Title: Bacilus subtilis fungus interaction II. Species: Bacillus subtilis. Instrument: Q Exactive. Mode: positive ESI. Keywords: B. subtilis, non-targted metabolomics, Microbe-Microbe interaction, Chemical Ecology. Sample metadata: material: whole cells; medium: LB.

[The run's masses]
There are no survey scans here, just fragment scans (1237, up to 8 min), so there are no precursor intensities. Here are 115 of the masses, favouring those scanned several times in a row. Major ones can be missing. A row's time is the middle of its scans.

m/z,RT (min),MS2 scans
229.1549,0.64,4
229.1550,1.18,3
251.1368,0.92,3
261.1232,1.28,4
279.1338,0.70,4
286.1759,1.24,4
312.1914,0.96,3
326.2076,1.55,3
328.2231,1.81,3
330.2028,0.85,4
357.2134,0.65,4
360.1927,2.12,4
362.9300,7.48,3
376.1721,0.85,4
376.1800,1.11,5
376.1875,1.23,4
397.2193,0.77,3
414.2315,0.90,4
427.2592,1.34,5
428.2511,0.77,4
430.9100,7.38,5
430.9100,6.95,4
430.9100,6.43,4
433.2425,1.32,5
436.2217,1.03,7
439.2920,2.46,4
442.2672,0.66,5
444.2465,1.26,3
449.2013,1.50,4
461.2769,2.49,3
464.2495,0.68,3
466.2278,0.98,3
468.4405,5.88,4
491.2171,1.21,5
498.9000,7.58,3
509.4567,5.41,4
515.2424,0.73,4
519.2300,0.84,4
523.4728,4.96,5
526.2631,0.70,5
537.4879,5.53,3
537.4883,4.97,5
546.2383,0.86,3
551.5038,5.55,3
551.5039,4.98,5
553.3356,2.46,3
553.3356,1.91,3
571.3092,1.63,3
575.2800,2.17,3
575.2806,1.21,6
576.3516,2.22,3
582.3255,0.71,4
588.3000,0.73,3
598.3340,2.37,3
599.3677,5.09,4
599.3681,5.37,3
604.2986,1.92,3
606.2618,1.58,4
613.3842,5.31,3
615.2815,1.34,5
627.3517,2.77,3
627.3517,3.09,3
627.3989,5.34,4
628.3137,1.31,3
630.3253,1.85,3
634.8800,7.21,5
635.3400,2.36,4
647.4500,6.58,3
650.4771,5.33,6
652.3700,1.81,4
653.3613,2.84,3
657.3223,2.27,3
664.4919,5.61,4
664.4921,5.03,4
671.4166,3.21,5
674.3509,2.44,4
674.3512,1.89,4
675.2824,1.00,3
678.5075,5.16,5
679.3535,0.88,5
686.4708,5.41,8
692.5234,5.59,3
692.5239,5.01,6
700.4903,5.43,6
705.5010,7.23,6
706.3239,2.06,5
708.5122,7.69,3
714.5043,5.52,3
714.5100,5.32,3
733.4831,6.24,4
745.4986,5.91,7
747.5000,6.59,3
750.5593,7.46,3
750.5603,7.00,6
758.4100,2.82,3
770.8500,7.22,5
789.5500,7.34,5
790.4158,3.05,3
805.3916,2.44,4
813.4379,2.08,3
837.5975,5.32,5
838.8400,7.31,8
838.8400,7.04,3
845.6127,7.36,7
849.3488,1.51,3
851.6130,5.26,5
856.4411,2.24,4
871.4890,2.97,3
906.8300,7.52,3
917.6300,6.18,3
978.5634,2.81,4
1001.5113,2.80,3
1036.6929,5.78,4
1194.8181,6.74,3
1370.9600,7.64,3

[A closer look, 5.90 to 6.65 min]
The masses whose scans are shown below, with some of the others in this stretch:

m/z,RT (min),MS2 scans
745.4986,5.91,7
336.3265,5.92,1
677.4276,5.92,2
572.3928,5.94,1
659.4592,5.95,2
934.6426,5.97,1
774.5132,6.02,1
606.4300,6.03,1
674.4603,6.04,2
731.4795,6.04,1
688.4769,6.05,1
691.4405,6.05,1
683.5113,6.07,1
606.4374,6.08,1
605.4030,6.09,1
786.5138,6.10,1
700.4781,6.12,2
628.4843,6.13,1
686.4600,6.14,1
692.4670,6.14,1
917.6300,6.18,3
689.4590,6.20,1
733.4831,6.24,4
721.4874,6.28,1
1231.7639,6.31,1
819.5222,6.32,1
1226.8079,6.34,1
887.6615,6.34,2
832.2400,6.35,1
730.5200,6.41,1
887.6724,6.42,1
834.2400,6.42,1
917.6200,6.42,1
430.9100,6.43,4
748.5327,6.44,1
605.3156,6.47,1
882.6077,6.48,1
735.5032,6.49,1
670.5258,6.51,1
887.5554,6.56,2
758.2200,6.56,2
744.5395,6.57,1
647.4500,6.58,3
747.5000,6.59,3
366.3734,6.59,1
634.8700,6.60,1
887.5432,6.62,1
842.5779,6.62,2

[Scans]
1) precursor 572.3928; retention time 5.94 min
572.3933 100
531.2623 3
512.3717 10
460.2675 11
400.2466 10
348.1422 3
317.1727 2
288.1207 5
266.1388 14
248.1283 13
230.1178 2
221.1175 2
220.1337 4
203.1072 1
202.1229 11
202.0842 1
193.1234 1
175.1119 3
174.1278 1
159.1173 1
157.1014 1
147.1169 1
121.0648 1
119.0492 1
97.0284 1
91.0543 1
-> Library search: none. Tentative formulas, best first: C27H59NO9P+ 0.12. Mass differences fit C2H4O2 to 512.3717. By mass alone: 174.1278 C12H16N+, 157.1014 C12H13+, 147.1169 C11H15+.

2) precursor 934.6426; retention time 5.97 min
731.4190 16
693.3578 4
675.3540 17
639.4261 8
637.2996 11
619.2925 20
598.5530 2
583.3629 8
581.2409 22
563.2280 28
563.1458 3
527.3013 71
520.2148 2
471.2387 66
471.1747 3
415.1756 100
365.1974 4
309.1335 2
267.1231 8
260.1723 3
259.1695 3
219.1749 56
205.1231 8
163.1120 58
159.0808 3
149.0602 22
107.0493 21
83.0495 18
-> [M+NH4]+ of C56H84O10, probably CC(C)(C)c1cc(CCC(=O)OCC(CO)(COC(=O)CCc2cc(C(C)(C)C)c(O)c(C(C)(C)C)c2)COC(=O)CCc2cc(C(C)(C)C)c(O)c(C(C)(C)C)c2)cc(C(C)(C)C)c1O.
Assigned peaks:
83.0495 C5H7O+
107.0493 C7H7O+ hydroxybenzyl
149.0602 C9H9O2+
163.1120 C11H15O+
205.1231 C13H17O2+
219.1749 C15H23O+ (*Cc1cc(C(C)(C)C)c(O)c(C(C)(C)C)c1)
267.1231 C14H19O5+
415.1756 C23H27O7+
471.2387 C27H35O7+
527.3013 C31H43O7+
581.2409 C32H37O10+
583.3629 C35H51O7+
637.2996 C36H45O10+
639.4261 C39H59O7+
Candidates for C56H84O10 [M+NH4]+, with the chance of each:
CC(C)(C)c1cc(CCC(=O)OCC(CO)(COC(=O)CCc2cc(C(C)(C)C)c(O)c(C(C)(C)C)c2)COC(=O)CCc2cc(C(C)(C)C)c(O)c(C(C)(C)C)c2)cc(C(C)(C)C)c1O 0.74
something else 0.26

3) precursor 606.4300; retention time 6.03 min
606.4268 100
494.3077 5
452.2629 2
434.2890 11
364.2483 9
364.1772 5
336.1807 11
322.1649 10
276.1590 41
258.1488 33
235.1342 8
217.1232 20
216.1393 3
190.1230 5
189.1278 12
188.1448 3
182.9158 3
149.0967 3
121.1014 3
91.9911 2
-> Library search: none. No confident formula. By mass alone: 149.0967 C10H13O+, 121.1014 C9H13+.

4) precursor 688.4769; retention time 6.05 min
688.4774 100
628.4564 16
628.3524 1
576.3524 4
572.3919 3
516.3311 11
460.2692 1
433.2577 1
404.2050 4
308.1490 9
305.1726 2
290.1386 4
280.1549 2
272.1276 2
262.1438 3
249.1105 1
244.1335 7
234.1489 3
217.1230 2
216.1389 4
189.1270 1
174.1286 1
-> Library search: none. Tentative formulas, best first: C38H67NNaO8+ 0.10. Mass differences fit C2H4O2 to 628.4564.

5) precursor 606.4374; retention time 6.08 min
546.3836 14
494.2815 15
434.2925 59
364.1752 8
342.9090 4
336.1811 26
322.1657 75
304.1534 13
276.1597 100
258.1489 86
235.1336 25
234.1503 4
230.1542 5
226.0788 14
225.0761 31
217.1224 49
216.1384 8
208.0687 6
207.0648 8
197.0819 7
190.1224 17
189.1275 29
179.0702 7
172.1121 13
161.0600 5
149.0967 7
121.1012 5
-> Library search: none. Tentative formulas, best first: C35H60NO7+ 0.78. If C35H60NO7+: fragments: 364.1752 C19H26NO6+, 336.1811 C18H26NO5+, 322.1657 C17H24NO5+, 304.1534 C17H22NO4+, 276.1597 C16H22NO3+, 258.1489 C16H20NO2+, 235.1336 C14H19O3+, 230.1542 C15H20NO+, 225.0761 C11H13O5+, 217.1224 C14H17O2+, 216.1384 C14H18NO+, 207.0648 C11H11O4+, 197.0819 C10H13O4+, 190.1224 C12H16NO+, 189.1275 C13H17O+, 179.0702 C10H11O3+, 172.1121 C12H14N+, 161.0600 C10H9O2+, 149.0967 C10H13O+, 121.1012 C9H13+.

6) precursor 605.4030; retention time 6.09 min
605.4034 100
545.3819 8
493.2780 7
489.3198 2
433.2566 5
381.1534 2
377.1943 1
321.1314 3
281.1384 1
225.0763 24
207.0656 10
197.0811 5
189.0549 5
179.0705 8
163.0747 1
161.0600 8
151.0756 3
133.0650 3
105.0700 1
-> Ion formula probably C33H58NaO8+.
Assigned peaks:
133.0650 C9H9O+
151.0756 C9H11O2+
161.0600 C10H9O2+
163.0747 C10H11O2+
179.0705 C10H11O3+
189.0549 C11H9O3+
197.0811 C10H13O4+
207.0656 C11H11O4+
225.0763 C11H13O5+
321.1314 C15H22NaO6+
381.1534 C17H26NaO8+
433.2566 C23H38NaO6+
489.3198 C27H46NaO6+
493.2780 C25H42NaO8+
545.3819 C31H54NaO6+
605.4034 C33H58NaO8+ (precursor)

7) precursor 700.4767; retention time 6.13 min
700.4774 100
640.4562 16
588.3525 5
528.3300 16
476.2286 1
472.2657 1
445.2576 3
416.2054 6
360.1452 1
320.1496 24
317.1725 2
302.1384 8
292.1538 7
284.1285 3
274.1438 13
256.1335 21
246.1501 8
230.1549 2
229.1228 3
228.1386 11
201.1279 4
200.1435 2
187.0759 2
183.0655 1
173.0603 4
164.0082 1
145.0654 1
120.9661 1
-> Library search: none. Tentative formulas, best first: C34H71NO11P+ 0.23; C39H67NNaO8+ 0.11. Mass differences fit C2H4O2 to 640.4562.

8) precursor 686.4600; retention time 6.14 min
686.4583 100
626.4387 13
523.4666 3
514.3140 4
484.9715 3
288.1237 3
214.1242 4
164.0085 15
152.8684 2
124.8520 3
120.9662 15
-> Ion formula probably C38H65NNaO8+.
Assigned peaks:
164.0085 C6H5NaO4+•
288.1237 C16H18NO4+
514.3140 C28H45NNaO6+
626.4387 C36H61NNaO6+
686.4583 C38H65NNaO8+ (precursor)

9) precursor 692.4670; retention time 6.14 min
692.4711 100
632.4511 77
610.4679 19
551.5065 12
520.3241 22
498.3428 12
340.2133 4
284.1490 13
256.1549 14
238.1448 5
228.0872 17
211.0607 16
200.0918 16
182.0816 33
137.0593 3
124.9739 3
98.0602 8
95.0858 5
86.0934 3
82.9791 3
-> Ion C37H67NNaO9+, likely [M+Na]+ of C37H67NO9; structure open.
Assigned peaks:
95.0858 C7H11+
98.0602 C5H8NO+
137.0593 C8H9O2+
182.0816 C9H12NO3+
200.0918 C9H14NO4+
211.0607 C10H11O5+
228.0872 C10H14NO5+
238.1448 C13H20NO3+
256.1549 C13H22NO4+
284.1490 C14H22NO5+
340.2133 C18H30NO5+
520.3241 C27H47NNaO7+
632.4511 C35H63NNaO7+
692.4711 C37H67NNaO9+ (precursor)

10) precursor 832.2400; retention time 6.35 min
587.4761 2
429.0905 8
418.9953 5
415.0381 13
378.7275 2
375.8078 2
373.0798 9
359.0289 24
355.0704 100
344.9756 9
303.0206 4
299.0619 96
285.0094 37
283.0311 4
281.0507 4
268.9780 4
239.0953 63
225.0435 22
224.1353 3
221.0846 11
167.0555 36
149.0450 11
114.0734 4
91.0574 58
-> Likely siloxane background ion.

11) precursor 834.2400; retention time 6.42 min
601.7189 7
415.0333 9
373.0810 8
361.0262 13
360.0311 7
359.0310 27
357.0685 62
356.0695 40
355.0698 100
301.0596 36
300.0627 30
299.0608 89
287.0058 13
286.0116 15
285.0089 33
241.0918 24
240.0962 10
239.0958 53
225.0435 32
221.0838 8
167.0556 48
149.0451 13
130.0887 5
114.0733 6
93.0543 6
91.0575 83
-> Likely siloxane background ion.

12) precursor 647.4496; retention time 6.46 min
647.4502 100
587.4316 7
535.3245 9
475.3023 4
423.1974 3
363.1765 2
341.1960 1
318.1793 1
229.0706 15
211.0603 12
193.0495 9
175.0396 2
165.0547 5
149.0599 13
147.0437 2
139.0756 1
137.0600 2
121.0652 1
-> Ion C36H64NaO8+, likely [M+Na]+ of C36H64O8; structure open.
Assigned peaks:
121.0652 C8H9O+
137.0600 C8H9O2+
147.0437 C9H7O2+
149.0599 C9H9O2+
165.0547 C9H9O3+
175.0396 C10H7O3+
193.0495 C10H9O4+
211.0603 C10H11O5+
229.0706 C10H13O6+
475.3023 C26H44NaO6+
535.3245 C28H48NaO8+
587.4316 C36H59O6+
647.4502 C36H64NaO8+ (precursor)

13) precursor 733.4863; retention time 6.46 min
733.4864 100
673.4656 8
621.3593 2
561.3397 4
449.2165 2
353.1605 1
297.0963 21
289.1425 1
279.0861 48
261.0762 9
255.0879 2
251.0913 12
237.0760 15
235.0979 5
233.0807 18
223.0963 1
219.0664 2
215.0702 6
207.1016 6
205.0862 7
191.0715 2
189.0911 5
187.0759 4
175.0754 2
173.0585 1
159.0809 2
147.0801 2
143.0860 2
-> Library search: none. Tentative formulas, best first: C40H70NaO10+ 0.24. Mass differences fit C2H4O2 to 673.4656.

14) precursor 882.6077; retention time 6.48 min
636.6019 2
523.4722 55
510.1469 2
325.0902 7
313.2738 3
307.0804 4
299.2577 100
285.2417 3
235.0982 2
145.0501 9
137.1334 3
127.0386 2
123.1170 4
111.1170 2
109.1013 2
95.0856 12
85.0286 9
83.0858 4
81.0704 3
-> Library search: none. No confident formula. By mass alone: 95.0856 C7H11+, 85.0286 C4H5O2+.

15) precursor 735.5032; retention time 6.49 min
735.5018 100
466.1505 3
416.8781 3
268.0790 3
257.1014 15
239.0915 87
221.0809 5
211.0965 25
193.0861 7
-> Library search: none. Tentative formulas, best first: C42H71O10+ 0.28; C40H72NaO10+ 0.08.

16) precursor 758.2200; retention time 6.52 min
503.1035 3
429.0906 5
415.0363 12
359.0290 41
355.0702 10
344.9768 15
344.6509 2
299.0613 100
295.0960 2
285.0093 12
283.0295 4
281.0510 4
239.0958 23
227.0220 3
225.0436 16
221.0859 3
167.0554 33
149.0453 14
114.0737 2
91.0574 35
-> Likely siloxane background ion.

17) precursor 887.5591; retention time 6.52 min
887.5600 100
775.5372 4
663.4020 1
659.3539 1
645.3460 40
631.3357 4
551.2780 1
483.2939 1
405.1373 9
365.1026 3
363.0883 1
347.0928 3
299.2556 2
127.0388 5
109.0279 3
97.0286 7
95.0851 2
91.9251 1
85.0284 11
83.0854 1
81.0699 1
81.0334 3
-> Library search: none. No confident formula. By mass alone: 127.0388 C6H7O3+, 97.0286 C5H5O2+, 95.0851 C7H11+, 85.0284 C4H5O2+, 81.0334 C5H5O+.

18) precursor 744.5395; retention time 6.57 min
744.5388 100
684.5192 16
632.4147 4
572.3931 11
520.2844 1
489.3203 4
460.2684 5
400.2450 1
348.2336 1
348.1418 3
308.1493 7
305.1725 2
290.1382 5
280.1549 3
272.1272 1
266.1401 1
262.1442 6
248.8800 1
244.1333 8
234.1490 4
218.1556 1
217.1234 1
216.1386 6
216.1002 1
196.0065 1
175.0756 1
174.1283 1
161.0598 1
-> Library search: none. Tentative formulas, best first: C42H75NNaO8+ 0.16. Mass differences fit C2H4O2 to 684.5192. By mass alone: 174.1283 C12H16N+.

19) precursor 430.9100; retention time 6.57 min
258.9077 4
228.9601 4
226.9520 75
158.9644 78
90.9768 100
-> Likely salt cluster ion.

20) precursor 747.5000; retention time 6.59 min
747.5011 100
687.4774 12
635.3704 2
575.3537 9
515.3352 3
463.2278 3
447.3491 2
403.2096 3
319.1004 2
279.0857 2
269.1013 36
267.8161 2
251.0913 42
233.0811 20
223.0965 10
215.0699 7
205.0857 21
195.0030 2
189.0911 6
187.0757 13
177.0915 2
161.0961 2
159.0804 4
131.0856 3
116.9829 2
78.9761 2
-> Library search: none. No confident formula. Mass differences fit C2H4O2 to 687.4774. By mass alone: 131.0856 C10H11+.

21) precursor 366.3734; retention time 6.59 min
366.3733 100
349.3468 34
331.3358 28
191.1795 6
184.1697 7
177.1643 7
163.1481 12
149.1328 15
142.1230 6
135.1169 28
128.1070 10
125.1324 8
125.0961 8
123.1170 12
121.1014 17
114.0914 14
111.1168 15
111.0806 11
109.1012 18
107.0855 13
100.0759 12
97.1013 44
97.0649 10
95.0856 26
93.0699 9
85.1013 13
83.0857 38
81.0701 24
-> A weak lead: FA 24:1 amide, C24H47NO, [M+H]+.
Assigned peaks:
81.0701 C6H9+
83.0857 C6H11+
85.1013 C6H13+
93.0699 C7H9+
95.0856 C7H11+
97.0649 C6H9O+
97.1013 C7H13+
100.0759 C5H10NO+
107.0855 C8H11+
109.1012 C8H13+
111.0806 C7H11O+
111.1168 C8H15+
114.0914 C6H12NO+
121.1014 C9H13+
123.1170 C9H15+
125.0961 C8H13O+
125.1324 C9H17+
128.1070 C7H14NO+
135.1169 C10H15+
142.1230 C8H16NO+
149.1328 C11H17+
163.1481 C12H19+
177.1643 C13H21+
184.1697 C11H22NO+
191.1795 C14H23+
331.3358 C24H43+
349.3468 C24H45O+
366.3733 C24H48NO+ (precursor)

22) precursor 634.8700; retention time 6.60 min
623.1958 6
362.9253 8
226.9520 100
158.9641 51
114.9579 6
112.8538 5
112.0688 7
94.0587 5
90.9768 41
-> Likely inorganic or metal-containing ion.

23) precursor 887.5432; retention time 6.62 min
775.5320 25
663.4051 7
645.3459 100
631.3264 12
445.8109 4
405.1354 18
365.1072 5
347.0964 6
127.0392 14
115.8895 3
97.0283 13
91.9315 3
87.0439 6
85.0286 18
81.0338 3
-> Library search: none. No confident formula. By mass alone: 127.0392 C6H7O3+, 97.0283 C5H5O2+, 87.0439 C4H7O2+, 85.0286 C4H5O2+.

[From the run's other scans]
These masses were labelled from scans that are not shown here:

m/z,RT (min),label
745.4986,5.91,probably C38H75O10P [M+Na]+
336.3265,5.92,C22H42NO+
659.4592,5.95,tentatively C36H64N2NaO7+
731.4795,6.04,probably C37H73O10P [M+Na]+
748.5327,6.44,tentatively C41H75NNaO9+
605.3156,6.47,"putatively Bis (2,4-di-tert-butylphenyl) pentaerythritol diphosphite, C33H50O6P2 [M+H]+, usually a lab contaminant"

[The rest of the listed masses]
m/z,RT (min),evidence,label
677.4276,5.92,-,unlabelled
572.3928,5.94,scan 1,unlabelled
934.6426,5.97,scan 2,"likely CC(C)(C)c1cc(CCC(=O)OCC(CO)(COC(=O)CCc2cc(C(C)(C)C)c(O)c(C(C)(C)C)c2)COC(=O)CCc2cc(C(C)(C)C)c(O)c(C(C)(C)C)c2)cc(C(C)(C)C)c1O, C56H84O10 [M+NH4]+, usually a lab contaminant"
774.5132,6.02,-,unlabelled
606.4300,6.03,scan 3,unlabelled
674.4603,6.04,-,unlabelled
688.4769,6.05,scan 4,unlabelled
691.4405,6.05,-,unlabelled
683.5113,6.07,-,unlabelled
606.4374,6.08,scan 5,unlabelled
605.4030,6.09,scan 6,tentatively C33H58NaO8+
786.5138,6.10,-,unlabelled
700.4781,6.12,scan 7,unlabelled
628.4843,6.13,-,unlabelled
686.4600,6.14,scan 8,tentatively C38H65NNaO8+
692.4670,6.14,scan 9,probably C37H67NO9 [M+Na]+
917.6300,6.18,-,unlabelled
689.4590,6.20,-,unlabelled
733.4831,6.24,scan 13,unlabelled
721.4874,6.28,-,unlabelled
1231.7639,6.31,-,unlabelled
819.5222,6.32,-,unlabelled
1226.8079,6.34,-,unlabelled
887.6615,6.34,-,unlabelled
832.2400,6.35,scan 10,probably a siloxane background ion
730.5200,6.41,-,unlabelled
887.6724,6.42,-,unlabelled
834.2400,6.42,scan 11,probably a siloxane background ion
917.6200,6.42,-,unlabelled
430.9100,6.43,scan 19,probably a salt cluster ion
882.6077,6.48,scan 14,unlabelled
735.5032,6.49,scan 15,unlabelled
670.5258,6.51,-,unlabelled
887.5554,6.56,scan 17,unlabelled
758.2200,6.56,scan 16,probably a siloxane background ion
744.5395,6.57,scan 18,unlabelled
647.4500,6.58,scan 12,probably C36H64O8 [M+Na]+
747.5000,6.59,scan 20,unlabelled
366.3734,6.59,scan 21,"tentatively FA 24:1 amide, C24H47NO [M+H]+, usually a lab contaminant"
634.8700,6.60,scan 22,probably an inorganic or metal-containing ion
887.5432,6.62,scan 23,unlabelled
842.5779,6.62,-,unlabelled